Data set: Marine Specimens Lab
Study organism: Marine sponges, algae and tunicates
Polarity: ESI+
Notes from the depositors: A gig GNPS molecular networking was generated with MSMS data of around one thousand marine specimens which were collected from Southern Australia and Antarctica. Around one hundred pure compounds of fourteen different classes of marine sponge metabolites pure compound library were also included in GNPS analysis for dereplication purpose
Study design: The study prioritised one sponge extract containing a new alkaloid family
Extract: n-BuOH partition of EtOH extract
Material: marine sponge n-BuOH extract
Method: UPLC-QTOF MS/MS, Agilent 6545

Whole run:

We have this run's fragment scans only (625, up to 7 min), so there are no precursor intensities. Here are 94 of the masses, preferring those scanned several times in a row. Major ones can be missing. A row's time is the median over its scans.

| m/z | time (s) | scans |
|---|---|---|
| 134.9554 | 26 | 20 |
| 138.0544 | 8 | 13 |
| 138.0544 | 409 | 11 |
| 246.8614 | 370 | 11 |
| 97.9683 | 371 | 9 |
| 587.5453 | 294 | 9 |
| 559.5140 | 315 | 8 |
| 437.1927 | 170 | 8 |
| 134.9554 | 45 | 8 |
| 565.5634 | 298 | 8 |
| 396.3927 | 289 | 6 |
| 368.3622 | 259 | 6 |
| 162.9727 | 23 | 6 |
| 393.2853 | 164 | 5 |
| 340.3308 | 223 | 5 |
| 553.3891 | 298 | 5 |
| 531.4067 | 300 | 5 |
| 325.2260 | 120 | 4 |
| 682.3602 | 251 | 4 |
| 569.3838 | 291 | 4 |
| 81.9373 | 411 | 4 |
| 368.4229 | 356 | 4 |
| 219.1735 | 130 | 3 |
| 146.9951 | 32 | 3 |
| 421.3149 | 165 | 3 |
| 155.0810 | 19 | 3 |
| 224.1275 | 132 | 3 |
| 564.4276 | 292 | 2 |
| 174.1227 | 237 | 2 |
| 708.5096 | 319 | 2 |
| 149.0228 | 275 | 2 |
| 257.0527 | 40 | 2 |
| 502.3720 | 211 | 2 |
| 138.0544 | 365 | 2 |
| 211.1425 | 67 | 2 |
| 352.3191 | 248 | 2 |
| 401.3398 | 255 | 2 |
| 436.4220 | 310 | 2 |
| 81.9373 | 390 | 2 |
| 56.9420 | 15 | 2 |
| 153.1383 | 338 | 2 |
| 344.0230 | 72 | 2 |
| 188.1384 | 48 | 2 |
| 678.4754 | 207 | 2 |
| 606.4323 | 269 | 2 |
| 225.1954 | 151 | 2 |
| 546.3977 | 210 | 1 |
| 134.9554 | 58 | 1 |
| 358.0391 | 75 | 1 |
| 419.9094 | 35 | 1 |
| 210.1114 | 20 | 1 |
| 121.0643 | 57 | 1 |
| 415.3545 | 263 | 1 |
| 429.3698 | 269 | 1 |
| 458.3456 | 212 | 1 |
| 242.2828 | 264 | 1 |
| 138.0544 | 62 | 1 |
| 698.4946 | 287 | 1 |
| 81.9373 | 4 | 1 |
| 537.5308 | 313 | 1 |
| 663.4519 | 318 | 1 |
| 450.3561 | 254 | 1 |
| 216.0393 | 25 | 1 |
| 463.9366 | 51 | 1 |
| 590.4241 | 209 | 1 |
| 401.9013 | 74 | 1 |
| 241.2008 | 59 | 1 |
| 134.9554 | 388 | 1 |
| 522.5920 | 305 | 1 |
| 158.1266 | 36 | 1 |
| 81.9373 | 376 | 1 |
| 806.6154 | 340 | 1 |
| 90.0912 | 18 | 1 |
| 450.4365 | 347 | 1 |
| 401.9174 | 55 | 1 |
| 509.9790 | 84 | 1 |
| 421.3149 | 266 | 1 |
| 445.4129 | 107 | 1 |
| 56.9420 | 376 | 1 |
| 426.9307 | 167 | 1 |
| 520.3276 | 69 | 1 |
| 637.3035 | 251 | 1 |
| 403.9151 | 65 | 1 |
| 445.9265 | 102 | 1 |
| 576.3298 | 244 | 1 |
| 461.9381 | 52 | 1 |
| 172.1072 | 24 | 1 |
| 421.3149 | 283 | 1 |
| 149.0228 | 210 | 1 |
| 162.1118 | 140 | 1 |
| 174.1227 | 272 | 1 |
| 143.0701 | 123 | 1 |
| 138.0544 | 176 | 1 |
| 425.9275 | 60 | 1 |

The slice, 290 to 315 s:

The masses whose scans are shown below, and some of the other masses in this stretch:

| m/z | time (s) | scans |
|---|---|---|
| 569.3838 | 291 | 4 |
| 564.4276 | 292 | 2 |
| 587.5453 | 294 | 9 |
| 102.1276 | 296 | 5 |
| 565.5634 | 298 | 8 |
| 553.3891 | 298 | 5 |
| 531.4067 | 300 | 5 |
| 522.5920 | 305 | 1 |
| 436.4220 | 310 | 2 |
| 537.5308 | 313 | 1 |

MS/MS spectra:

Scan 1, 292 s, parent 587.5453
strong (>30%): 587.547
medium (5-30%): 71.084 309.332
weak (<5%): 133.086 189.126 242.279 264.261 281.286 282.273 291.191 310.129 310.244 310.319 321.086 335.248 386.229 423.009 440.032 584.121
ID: Ion formula C36H72N2NaO2+; adduct and structure open. Another ion of the same compound would help confirm this.

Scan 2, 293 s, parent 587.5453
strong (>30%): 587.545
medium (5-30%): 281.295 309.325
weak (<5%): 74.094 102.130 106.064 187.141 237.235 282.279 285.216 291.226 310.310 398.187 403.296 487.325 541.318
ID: [M+Na]+ of C36H72N2O2; a weak lead is N-[2-(hexadecanoylamino)ethyl]octadecanamide, CCCCCCCCCCCCCCCCCC(=O)NCCNC(=O)CCCCCCCCCCCCCCC or something close to it. Another ion of the same compound would help confirm this. (p = 0.69).
Peaks: m/z 587.545 C36H72N2NaO2+ (precursor); m/z 310.310 C20H40NO+; m/z 309.325 C20H41N2+; m/z 282.279 C18H36NO+; m/z 281.295 C18H37N2+

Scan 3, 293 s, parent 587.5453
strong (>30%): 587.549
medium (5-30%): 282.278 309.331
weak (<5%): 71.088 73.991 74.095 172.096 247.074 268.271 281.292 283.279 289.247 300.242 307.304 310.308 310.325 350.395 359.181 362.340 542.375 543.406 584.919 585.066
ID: Ion formula C36H72N2NaO2+; adduct and structure open. Another ion of the same compound would help confirm this.

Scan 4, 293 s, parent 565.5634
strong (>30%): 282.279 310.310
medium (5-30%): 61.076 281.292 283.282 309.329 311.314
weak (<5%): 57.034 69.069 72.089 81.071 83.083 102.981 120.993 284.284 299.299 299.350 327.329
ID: Appears at about the same time as scan 2, and the two masses fit one molecule, C36H72N2O2, as [M+Na]+ there and [M+H]+ here. Likely N-[2-(hexadecanoylamino)ethyl]octadecanamide, CCCCCCCCCCCCCCCCCC(=O)NCCNC(=O)CCCCCCCCCCCCCCC or a close isomer (C36H72N2O2, [M+H]+). (p = 0.71).
Peaks: m/z 310.310 C20H40NO+; m/z 309.329 C20H41N2+; m/z 282.279 C18H36NO+; m/z 281.292 C18H37N2+; m/z 61.076 C2H9N2+

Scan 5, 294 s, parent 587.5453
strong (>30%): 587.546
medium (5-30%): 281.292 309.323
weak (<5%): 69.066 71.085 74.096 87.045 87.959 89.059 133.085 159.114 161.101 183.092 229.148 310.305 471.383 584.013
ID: Elutes with scan 4, and the two masses fit one molecule, C36H72N2O2, as [M+H]+ there and [M+Na]+ here. [M+Na]+ of C36H72N2O2; a weak lead is N-[2-(hexadecanoylamino)ethyl]octadecanamide, CCCCCCCCCCCCCCCCCC(=O)NCCNC(=O)CCCCCCCCCCCCCCC or something close to it. Another ion of the same compound would help confirm this. (p = 0.69).
Peaks: m/z 587.546 C36H72N2NaO2+ (precursor); m/z 309.323 C20H41N2+; m/z 281.292 C18H37N2+; m/z 87.045 C4H7O2+; m/z 74.096 C4H12N+; m/z 71.085 C5H11+

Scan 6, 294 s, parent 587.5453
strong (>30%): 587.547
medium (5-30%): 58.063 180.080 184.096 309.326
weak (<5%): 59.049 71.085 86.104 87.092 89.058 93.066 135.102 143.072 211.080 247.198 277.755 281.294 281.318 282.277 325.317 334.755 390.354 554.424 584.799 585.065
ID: Elutes with scan 4, and together they fit one molecule, C36H72N2O2, as [M+H]+ there and [M+Na]+ here. The ion is then C36H72N2NaO2+.
Peaks: m/z 587.547 C36H72N2NaO2+ (precursor); m/z 309.326 C20H41N2+; m/z 282.277 C18H36NO+; m/z 281.318 C20H41+; m/z 281.294 C18H37N2+; m/z 87.092 C4H11N2+; m/z 71.085 C5H11+; m/z 59.049 C3H7O+

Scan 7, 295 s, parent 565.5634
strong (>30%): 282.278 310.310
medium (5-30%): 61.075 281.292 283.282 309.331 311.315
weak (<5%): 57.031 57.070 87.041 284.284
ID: Appears at about the same time as scan 2, and the two masses fit one molecule, C36H72N2O2, as [M+Na]+ there and [M+H]+ here. Likely N-[2-(hexadecanoylamino)ethyl]octadecanamide, CCCCCCCCCCCCCCCCCC(=O)NCCNC(=O)CCCCCCCCCCCCCCC or a close isomer (C36H72N2O2, [M+H]+). (p = 0.72).
Peaks: m/z 310.310 C20H40NO+; m/z 282.278 C18H36NO+; m/z 61.075 C2H9N2+

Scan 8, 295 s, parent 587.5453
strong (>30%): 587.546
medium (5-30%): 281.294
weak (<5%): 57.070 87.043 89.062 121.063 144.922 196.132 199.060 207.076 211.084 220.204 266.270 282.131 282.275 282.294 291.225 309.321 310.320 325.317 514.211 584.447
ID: Elutes with scan 4, and the two masses fit one molecule, C36H72N2O2, as [M+H]+ there and [M+Na]+ here. The ion is then C36H72N2NaO2+.

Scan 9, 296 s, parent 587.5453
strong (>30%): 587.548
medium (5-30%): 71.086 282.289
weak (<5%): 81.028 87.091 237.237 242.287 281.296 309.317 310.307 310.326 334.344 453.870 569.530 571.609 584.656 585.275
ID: Elutes with scan 4, and together they fit one molecule, C36H72N2O2, as [M+H]+ there and [M+Na]+ here. [M+Na]+ of C36H72N2O2; a weak lead is N-[2-(hexadecanoylamino)ethyl]octadecanamide, CCCCCCCCCCCCCCCCCC(=O)NCCNC(=O)CCCCCCCCCCCCCCC or something close to it. Another ion of the same compound would help confirm this. (p = 0.69).
Peaks: m/z 587.548 C36H72N2NaO2+ (precursor); m/z 310.307 C20H40NO+; m/z 309.317 C21H41O+; m/z 281.296 C18H37N2+; m/z 87.091 C4H11N2+; m/z 71.086 C5H11+

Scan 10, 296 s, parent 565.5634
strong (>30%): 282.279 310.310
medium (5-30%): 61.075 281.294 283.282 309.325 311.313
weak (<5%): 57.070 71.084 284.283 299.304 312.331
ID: Comes out with scan 2, and the two masses fit one molecule, C36H72N2O2, as [M+Na]+ there and [M+H]+ here. Likely N-[2-(hexadecanoylamino)ethyl]octadecanamide, CCCCCCCCCCCCCCCCCC(=O)NCCNC(=O)CCCCCCCCCCCCCCC or a close isomer (C36H72N2O2, [M+H]+). (p = 0.72).
Peaks: m/z 310.310 C20H40NO+; m/z 309.325 C20H41N2+; m/z 282.279 C18H36NO+; m/z 281.294 C18H37N2+; m/z 61.075 C2H9N2+

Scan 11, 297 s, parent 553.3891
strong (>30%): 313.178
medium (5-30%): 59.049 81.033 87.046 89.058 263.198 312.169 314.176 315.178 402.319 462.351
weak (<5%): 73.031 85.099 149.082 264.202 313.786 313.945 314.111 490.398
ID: Tentative composition C30H58NaO5S+. This scan alone may not settle the call. (p = 0.69).
Ranked candidates for C30H58O5S [M+Na]+: Didodecyl 3,3'-sulphinylbispropionate, CCCCCCCCCCCCOC(=O)CC[S+]([O-])CCC(=O)OCCCCCCCCCCCC 24%; something else 76%
Peaks: m/z 313.178 C15H30NaO3S+; m/z 263.198 C15H28NaO2+; m/z 81.033 C5H5O+; m/z 59.049 C3H7O+

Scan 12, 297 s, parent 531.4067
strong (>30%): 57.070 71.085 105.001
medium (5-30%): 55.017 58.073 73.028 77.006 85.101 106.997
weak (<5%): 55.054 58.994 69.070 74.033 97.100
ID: Likely CCCCCCCCCCCCOC(=O)CCSCCC(=O)OCCCCCCC(O)CCCCC or a close isomer (C30H58O5S, [M+H]+). (p = 0.85). Likely class: Carboxylic acids and derivatives.
Peaks: m/z 106.997 C2H3O5+; m/z 105.001 C3H5O2S+; m/z 85.101 C6H13+; m/z 77.006 C2H5OS+; m/z 73.028 C3H5O2+; m/z 71.085 C5H11+; m/z 57.070 C4H9+; m/z 55.017 C3H3O+

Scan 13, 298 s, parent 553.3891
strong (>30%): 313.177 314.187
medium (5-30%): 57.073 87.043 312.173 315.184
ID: Appears at about the same time as scan 12, and the two masses fit one molecule, C30H58O5S, as [M+H]+ there and [M+Na]+ here. The ion is then C30H58NaO5S+.

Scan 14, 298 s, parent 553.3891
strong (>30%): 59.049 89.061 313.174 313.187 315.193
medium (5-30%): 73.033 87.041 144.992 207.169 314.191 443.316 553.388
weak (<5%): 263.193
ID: Appears at about the same time as scan 12, and together they fit one molecule, C30H58O5S, as [M+H]+ there and [M+Na]+ here. That would make the ion C30H58NaO5S+.

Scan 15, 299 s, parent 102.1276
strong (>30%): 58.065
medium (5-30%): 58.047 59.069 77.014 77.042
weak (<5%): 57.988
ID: Likely formula C6H15N ([M+H]+, ion C6H16N+). (p = 0.99). Likely class: Organonitrogen compounds.
Ranked candidates for C6H15N [M+H]+: Triethylamine, CCN(CC)CC 43%; hexylamine, CCCCCCN 9%; N,N-dimethylbutylamine, CCCCN(C)C 7%; something else 41%
Peaks: m/z 58.065 C3H8N+

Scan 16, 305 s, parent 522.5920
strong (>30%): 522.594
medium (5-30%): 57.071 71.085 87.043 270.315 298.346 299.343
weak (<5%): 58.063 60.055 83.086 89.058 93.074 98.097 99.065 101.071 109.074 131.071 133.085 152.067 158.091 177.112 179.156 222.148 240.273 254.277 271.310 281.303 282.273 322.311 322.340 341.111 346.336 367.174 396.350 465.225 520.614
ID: Ion formula C36H76N+; adduct and structure open. This scan alone may not settle the call.

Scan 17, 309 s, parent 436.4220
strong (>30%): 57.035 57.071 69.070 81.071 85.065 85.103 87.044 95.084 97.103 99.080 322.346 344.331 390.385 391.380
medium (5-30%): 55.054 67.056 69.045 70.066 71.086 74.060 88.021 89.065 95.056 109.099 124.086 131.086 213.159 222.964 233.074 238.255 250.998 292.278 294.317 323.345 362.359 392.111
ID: By mass alone: 131.086 C10H11+, 87.044 C4H7O2+, 81.071 C6H9+, 74.060 C3H8NO+, 71.086 C5H11+, 70.066 C4H8N+, 69.070 C5H9+, 69.045 C3H5N2+, 57.071 C4H9+, 57.035 C3H5O+, 55.054 C4H7+.

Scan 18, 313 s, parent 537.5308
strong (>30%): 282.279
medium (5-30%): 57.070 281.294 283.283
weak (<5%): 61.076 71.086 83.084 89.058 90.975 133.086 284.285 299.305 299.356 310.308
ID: Ion formula C34H69N2O2+; adduct and structure open. (p = 1.00).
Peaks: m/z 282.279 C18H36NO+; m/z 281.294 C18H37N2+; m/z 57.070 C4H9+

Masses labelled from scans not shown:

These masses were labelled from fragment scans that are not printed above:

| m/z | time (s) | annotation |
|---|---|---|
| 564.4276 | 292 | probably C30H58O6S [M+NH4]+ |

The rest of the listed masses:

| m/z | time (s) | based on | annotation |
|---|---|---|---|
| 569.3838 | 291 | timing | probably [M+Na]+ of the molecule that gives 564.4276 (C30H58O6S) |
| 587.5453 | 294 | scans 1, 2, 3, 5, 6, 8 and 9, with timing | probably [M+Na]+ of the molecule that gives 565.5634 (likely N-[2-(hexadecanoylamino)ethyl]octadecanamide or an isomer), usually a lab contaminant |
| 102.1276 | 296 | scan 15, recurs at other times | probably C6H15N [M+H]+ (perhaps background, or a peak's tail) |
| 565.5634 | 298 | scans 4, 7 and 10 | likely N-[2-(hexadecanoylamino)ethyl]octadecanamide or an isomer, C36H72N2O2 [M+H]+, usually a lab contaminant |
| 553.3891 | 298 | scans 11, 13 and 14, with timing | probably [M+Na]+ of the molecule that gives 531.4067 (likely CCCCCCCCCCCCOC(=O)CCSCCC(=O)OCCCCCCC(O)CCCCC or an isomer), usually a lab contaminant |
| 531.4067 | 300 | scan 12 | likely CCCCCCCCCCCCOC(=O)CCSCCC(=O)OCCCCCCC(O)CCCCC or an isomer, C30H58O5S [M+H]+, usually a lab contaminant |
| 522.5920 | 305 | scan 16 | probably C36H76N+ |
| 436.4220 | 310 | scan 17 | unassigned |
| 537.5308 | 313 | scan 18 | C34H69N2O2+ |

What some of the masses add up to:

- At 292 s, 2 masses probably come from one molecule, C30H58O6S: 564.4276 [M+NH4]+ and 569.3838 [M+Na]+.
- At 298 s, 2 masses probably come from one molecule, likely N-[2-(hexadecanoylamino)ethyl]octadecanamide or an isomer (C36H72N2O2), usually a lab contaminant: 565.5634 [M+H]+ and 587.5453 [M+Na]+.
- At 300 s, 2 masses probably come from one molecule, likely CCCCCCCCCCCCOC(=O)CCSCCC(=O)OCCCCCCC(O)CCCCC or an isomer (C30H58O5S), usually a lab contaminant: 531.4067 [M+H]+ and 553.3891 [M+Na]+.